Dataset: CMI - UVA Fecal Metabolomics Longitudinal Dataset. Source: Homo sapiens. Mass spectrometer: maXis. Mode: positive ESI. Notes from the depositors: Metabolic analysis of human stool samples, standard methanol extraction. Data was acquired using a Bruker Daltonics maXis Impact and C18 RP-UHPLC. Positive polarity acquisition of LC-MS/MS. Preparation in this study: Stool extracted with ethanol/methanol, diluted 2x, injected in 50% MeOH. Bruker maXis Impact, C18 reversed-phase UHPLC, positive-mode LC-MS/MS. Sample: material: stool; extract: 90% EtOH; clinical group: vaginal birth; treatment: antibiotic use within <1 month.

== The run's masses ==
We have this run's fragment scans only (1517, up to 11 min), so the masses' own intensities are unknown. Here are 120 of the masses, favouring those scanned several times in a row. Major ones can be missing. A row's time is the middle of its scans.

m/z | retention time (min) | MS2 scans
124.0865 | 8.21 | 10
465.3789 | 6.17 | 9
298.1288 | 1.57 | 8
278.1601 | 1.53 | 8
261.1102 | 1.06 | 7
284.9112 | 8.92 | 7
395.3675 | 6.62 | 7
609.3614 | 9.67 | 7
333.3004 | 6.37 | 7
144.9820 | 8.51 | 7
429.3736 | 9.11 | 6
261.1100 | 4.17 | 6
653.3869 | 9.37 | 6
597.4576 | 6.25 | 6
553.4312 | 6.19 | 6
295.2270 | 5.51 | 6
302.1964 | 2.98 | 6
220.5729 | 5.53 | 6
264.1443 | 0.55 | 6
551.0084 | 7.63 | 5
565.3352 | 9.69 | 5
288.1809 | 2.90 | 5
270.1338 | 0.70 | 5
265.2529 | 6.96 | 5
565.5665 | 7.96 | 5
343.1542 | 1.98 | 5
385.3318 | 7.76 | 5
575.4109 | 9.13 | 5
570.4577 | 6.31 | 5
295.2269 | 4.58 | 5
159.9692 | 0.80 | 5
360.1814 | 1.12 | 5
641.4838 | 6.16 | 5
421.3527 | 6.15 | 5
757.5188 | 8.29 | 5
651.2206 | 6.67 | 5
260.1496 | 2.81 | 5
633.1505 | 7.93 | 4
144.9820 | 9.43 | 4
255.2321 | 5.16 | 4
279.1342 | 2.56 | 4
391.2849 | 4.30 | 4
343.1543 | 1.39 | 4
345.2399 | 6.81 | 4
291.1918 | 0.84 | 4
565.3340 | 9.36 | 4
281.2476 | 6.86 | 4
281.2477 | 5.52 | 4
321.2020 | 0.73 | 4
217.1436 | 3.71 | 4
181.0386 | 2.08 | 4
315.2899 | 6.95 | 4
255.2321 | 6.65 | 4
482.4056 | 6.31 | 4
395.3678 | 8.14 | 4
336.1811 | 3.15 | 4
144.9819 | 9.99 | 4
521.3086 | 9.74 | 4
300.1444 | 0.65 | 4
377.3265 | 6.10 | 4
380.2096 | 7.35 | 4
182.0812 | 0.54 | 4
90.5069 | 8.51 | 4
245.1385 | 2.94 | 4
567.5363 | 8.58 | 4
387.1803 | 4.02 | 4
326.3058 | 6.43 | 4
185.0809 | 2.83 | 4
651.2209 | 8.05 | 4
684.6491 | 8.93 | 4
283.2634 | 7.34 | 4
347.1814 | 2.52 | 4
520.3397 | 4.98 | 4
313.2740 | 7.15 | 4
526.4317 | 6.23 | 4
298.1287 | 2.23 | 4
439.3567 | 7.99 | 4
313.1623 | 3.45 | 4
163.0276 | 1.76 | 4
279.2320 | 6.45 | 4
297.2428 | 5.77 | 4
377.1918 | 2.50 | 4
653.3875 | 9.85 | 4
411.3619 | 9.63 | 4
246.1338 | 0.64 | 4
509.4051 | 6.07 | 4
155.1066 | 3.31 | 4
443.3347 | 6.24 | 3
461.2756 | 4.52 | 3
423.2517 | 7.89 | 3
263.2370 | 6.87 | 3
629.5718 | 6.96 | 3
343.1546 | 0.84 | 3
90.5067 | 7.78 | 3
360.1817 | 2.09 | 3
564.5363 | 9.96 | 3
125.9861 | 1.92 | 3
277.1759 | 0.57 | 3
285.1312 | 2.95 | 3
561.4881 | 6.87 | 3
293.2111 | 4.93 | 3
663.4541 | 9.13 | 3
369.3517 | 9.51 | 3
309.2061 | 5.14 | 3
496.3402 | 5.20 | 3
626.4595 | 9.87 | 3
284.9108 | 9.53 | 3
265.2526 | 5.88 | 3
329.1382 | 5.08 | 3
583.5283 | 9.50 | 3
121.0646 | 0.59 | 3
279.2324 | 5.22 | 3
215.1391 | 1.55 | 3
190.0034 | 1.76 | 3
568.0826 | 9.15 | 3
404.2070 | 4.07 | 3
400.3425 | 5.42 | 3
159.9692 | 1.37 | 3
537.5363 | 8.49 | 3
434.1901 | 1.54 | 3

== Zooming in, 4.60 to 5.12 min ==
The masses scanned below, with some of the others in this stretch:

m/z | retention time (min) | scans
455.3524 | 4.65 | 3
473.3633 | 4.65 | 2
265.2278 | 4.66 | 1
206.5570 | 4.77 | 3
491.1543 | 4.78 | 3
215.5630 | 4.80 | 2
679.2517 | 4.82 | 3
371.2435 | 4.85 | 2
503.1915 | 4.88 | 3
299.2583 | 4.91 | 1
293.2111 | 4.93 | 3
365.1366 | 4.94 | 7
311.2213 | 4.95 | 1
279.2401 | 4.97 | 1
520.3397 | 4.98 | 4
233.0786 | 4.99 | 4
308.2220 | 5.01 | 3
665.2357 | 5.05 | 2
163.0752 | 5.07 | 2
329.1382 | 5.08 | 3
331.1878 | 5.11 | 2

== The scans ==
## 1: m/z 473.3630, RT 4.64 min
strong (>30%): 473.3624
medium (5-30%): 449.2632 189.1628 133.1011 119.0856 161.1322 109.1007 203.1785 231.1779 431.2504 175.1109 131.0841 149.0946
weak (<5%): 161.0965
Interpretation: Composition C30H49O4+; not identified further.

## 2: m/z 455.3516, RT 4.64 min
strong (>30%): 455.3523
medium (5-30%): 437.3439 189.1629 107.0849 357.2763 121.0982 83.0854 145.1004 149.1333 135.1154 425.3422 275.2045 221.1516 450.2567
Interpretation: Composition C30H47O3+; not identified further.

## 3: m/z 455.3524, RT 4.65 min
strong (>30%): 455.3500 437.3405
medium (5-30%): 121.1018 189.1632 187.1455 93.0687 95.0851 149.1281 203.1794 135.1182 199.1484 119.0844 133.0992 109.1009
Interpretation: Mass differences fit H2O to 437.3405. By mass alone: 149.1281 C6H17N2O2+, 109.1009 C8H13+, 95.0851 C7H11+. No formula scored well. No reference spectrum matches.

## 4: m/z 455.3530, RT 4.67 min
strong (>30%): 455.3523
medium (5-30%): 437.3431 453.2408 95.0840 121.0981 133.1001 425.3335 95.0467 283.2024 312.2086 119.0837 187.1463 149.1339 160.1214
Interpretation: Composition C30H47O3+; not identified further. A better scan would help confirm this.

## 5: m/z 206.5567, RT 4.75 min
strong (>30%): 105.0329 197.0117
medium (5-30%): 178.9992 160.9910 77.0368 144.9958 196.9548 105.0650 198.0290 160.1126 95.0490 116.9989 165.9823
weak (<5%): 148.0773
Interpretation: No formula scored well. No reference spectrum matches.

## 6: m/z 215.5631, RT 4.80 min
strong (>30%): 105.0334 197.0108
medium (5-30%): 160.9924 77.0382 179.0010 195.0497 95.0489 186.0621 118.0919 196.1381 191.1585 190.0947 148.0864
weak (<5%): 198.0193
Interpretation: No formula scored well. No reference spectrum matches.

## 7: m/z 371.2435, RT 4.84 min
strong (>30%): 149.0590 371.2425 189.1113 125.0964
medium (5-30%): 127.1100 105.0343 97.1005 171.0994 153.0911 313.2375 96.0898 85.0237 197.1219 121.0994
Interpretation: Tentative composition C20H35O6+. A better scan would help confirm this.
Annotated peaks:
97.1005: C7H13+
105.0343: C7H5O+
125.0964: C8H13O+
149.0590: C9H9O2+
153.0911: C9H13O2+
189.1113: C9H17O4+
313.2375: C18H33O4+
371.2425: precursor

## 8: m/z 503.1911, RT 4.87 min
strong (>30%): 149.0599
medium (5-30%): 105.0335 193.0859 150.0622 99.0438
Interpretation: Likely formula C26H30O10 ([M+H]+, ion C26H31O10+). Likely class: Benzene and substituted derivatives.
Structure candidates for C26H30O10 [M+H]+, most likely first:
0.22 O=C(CCC(=O)OCCOCCOC(=O)c1ccccc1)OCCOCCOC(=O)c1ccccc1 (in silico)
0.78 other
Annotated peaks:
99.0438: C5H7O2+
105.0335: C7H5O+
149.0599: C9H9O2+
193.0859: C11H13O3+

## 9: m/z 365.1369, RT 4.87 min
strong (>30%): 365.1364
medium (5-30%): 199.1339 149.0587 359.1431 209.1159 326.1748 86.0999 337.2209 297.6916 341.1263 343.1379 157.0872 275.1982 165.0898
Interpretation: Tentative composition C20H22NaO5+. A better scan would help confirm this.

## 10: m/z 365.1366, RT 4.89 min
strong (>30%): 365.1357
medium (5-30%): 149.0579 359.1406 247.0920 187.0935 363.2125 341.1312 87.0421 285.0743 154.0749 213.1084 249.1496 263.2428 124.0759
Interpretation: Tentative composition C20H22NaO5+. A better scan would help confirm this.

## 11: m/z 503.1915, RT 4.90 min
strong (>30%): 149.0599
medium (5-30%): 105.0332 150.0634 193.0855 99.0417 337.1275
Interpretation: Tentative composition C26H31O10+. A better scan would help confirm this.
Annotated peaks:
105.0332: C7H5O+
149.0599: C9H9O2+
193.0855: C11H13O3+
337.1275: C17H21O7+

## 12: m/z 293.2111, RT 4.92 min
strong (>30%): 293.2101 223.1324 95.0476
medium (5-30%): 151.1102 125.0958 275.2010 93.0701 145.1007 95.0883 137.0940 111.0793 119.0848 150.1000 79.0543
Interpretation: Composition C18H29O3+; not identified further.

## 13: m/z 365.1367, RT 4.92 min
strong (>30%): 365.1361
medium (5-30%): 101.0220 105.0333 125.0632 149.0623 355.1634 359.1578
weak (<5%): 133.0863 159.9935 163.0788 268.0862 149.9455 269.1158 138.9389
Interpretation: Tentative composition C20H22NaO5+. A better scan would help confirm this.

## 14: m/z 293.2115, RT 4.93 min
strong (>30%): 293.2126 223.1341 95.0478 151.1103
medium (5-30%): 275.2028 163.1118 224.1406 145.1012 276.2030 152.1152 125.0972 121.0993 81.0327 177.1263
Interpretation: By mass alone: 163.1118 C11H15O+, 145.1012 C11H13+. No formula scored well. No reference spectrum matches.

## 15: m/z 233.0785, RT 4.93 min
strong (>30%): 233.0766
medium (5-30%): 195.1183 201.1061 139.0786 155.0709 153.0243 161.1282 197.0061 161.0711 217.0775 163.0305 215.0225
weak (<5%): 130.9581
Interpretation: Tentative composition C11H14NaO4+. A better scan would help confirm this.

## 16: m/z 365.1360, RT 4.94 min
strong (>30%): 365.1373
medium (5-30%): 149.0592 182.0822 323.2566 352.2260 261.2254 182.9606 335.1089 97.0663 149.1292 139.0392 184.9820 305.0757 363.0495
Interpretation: Tentative composition C20H22NaO5+.

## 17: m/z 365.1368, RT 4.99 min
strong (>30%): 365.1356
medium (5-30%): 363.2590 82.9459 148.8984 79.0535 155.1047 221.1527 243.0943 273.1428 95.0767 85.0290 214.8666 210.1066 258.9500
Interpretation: Tentative composition C20H22NaO5+. A better scan would help confirm this.

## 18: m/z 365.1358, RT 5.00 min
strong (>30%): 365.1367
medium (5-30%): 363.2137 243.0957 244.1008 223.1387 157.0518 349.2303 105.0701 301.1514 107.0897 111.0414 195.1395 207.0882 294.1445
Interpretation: Tentative composition C20H22NaO5+.

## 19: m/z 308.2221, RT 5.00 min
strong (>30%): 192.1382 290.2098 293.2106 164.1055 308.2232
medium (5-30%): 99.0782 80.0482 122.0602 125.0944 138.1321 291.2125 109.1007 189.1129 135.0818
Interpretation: Likely formula C18H29NO3 ([M+H]+, ion C18H30NO3+).

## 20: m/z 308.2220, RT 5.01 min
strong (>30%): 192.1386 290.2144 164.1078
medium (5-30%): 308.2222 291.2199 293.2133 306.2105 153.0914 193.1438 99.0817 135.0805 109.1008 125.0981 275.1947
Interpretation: Composition C18H30NO3+; not identified further. A better scan would help confirm this.

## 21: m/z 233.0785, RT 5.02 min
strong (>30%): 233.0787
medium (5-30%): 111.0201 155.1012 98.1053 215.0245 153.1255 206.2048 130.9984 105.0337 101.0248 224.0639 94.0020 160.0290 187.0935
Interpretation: Tentative composition C11H14NaO4+. A better scan would help confirm this.

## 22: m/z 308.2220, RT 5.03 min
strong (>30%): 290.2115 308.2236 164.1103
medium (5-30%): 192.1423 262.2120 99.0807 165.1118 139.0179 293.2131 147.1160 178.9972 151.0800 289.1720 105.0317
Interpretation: Mass differences fit H2O to 290.2115. By mass alone: 147.1160 C11H15+, 99.0807 C6H11O+. No formula scored well. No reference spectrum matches.

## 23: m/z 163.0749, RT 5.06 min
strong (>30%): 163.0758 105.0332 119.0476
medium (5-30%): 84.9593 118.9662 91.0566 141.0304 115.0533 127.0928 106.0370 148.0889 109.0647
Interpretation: Composition C10H11O2+; not identified further. A better scan would help confirm this.

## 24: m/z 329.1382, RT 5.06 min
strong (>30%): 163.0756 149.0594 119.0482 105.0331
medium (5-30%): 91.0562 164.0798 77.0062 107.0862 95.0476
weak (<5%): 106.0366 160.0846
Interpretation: Likely formula C19H20O5 ([M+H]+, ion C19H21O5+). A better scan would help confirm this.
Annotated peaks:
105.0331: C7H5O+
107.0862: C8H11+
119.0482: C8H7O+
149.0594: C9H9O2+
163.0756: C10H11O2+

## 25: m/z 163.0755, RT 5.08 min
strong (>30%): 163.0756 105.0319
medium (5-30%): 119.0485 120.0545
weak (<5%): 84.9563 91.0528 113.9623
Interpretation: Composition C10H11O2+; not identified further. A better scan would help confirm this.

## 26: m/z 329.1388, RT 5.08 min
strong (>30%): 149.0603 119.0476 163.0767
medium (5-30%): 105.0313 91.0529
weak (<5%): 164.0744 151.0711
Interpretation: Composition C19H21O5+; not identified further. A better scan would help confirm this.

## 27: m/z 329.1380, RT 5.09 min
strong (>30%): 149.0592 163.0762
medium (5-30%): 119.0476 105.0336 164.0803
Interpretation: Likely formula C19H20O5 ([M+H]+, ion C19H21O5+). A better scan would help confirm this.
Annotated peaks:
105.0336: C7H5O+
149.0592: C9H9O2+

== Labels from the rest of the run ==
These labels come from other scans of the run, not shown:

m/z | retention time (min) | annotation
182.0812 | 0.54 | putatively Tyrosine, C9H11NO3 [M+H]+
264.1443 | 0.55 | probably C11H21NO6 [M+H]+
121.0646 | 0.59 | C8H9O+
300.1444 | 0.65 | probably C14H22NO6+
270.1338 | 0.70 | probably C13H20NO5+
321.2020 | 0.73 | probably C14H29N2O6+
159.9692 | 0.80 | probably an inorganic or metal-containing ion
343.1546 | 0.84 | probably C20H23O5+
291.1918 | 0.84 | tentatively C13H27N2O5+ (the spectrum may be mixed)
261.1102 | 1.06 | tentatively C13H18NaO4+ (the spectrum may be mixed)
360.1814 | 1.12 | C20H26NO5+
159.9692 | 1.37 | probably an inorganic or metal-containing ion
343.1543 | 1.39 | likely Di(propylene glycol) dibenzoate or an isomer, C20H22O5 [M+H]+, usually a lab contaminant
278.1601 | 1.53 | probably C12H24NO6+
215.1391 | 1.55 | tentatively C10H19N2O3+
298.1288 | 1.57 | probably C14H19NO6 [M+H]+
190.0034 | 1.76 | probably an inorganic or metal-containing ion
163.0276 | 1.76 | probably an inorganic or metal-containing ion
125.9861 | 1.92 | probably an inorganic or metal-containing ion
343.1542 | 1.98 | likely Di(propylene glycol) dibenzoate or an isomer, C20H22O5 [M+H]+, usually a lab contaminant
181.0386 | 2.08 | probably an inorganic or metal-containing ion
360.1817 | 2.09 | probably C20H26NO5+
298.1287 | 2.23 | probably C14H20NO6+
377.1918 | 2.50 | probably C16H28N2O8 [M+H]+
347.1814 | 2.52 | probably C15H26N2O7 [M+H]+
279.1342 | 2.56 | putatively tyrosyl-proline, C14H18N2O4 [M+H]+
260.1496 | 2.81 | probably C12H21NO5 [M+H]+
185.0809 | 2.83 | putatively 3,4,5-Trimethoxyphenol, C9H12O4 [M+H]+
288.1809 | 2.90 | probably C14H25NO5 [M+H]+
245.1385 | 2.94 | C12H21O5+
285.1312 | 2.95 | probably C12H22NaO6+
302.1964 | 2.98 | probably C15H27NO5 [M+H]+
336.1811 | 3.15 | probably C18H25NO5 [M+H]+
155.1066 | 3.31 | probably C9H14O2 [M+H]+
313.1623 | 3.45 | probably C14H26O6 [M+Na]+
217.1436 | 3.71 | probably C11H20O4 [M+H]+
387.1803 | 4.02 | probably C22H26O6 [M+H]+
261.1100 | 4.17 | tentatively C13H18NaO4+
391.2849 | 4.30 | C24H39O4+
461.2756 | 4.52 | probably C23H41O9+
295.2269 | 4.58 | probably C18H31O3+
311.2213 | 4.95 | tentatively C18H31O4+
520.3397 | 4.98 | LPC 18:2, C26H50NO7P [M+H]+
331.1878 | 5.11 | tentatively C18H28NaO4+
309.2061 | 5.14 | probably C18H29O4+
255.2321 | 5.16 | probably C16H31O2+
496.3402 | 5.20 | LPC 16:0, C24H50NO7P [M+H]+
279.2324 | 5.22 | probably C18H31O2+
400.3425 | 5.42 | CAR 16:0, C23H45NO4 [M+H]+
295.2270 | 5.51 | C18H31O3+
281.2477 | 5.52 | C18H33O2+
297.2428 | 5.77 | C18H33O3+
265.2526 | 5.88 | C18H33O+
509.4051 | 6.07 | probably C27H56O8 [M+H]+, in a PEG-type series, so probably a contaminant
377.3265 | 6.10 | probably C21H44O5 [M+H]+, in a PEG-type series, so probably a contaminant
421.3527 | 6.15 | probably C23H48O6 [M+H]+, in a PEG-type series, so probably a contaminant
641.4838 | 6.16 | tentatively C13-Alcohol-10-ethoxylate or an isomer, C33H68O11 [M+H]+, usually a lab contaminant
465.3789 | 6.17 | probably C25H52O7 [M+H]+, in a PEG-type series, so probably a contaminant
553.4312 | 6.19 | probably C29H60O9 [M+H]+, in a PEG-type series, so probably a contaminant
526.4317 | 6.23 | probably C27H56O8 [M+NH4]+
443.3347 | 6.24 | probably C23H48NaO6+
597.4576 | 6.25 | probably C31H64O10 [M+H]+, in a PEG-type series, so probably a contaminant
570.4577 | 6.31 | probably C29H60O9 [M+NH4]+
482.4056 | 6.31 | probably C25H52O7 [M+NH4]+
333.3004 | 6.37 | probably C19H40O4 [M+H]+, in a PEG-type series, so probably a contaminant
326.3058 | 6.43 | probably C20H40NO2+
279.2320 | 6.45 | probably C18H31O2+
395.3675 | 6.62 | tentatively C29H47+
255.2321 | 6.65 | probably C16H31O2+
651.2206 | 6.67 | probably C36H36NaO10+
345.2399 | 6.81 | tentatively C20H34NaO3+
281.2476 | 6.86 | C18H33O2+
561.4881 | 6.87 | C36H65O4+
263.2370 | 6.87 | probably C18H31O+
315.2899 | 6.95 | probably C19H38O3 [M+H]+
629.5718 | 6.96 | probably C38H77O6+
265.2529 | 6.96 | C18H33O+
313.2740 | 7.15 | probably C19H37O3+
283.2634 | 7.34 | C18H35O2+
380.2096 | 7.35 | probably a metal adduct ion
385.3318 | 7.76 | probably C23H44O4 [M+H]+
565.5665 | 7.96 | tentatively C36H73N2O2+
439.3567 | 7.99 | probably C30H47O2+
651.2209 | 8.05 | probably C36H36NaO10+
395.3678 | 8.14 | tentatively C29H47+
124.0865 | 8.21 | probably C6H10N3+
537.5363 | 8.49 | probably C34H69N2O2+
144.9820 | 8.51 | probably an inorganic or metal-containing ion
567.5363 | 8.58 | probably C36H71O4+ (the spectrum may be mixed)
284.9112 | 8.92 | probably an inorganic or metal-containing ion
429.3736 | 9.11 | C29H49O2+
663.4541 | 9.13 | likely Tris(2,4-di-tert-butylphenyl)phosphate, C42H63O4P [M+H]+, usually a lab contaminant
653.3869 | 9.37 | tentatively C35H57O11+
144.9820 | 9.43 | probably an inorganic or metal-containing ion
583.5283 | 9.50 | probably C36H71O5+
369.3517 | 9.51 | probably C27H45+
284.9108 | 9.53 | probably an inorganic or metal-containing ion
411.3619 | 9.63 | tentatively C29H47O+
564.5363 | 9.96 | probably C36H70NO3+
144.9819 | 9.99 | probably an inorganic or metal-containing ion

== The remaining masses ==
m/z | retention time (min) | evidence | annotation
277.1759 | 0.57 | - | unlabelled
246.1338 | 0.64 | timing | probably [M+H-H2O]+ of the molecule that gives 264.1443 (C11H21NO6)
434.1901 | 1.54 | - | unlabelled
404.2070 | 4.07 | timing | probably [M+NH4]+ of the molecule that gives 387.1803 (C22H26O6)
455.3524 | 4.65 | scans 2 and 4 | probably C30H47O3+
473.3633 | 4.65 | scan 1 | probably C30H49O4+
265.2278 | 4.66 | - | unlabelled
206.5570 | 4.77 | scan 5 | unlabelled
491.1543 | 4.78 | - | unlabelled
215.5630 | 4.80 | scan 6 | unlabelled
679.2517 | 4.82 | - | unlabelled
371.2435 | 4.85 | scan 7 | tentatively C20H35O6+
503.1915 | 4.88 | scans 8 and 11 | probably C26H30O10 [M+H]+
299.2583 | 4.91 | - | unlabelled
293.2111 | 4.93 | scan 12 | probably C18H29O3+
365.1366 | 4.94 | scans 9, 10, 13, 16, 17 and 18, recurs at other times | tentatively C20H22NaO5+ (perhaps background, or a peak's tail)
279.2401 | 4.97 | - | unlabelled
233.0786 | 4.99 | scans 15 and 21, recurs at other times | tentatively C11H14NaO4+ (perhaps background, or a peak's tail)
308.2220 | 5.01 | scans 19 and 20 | probably C18H29NO3 [M+H]+
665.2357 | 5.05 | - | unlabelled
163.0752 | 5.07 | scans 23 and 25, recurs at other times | probably C10H11O2+ (perhaps background, or a peak's tail)
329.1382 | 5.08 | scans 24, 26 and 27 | probably C19H20O5 [M+H]+
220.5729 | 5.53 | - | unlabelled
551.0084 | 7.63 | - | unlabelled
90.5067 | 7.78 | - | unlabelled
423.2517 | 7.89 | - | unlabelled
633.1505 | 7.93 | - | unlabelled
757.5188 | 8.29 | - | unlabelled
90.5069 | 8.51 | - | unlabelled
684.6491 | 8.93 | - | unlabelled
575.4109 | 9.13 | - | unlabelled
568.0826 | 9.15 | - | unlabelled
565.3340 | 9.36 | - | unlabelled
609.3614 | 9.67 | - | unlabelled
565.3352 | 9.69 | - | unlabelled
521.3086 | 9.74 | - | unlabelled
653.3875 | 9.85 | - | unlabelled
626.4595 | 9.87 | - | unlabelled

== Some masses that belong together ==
- At 0.55 min, 2 masses probably come from one molecule, C11H21NO6: 264.1443 [M+H]+ and 246.1338 [M+H-H2O]+.
- At 4.02 min, 2 masses probably come from one molecule, C22H26O6: 387.1803 [M+H]+ and 404.2070 [M+NH4]+.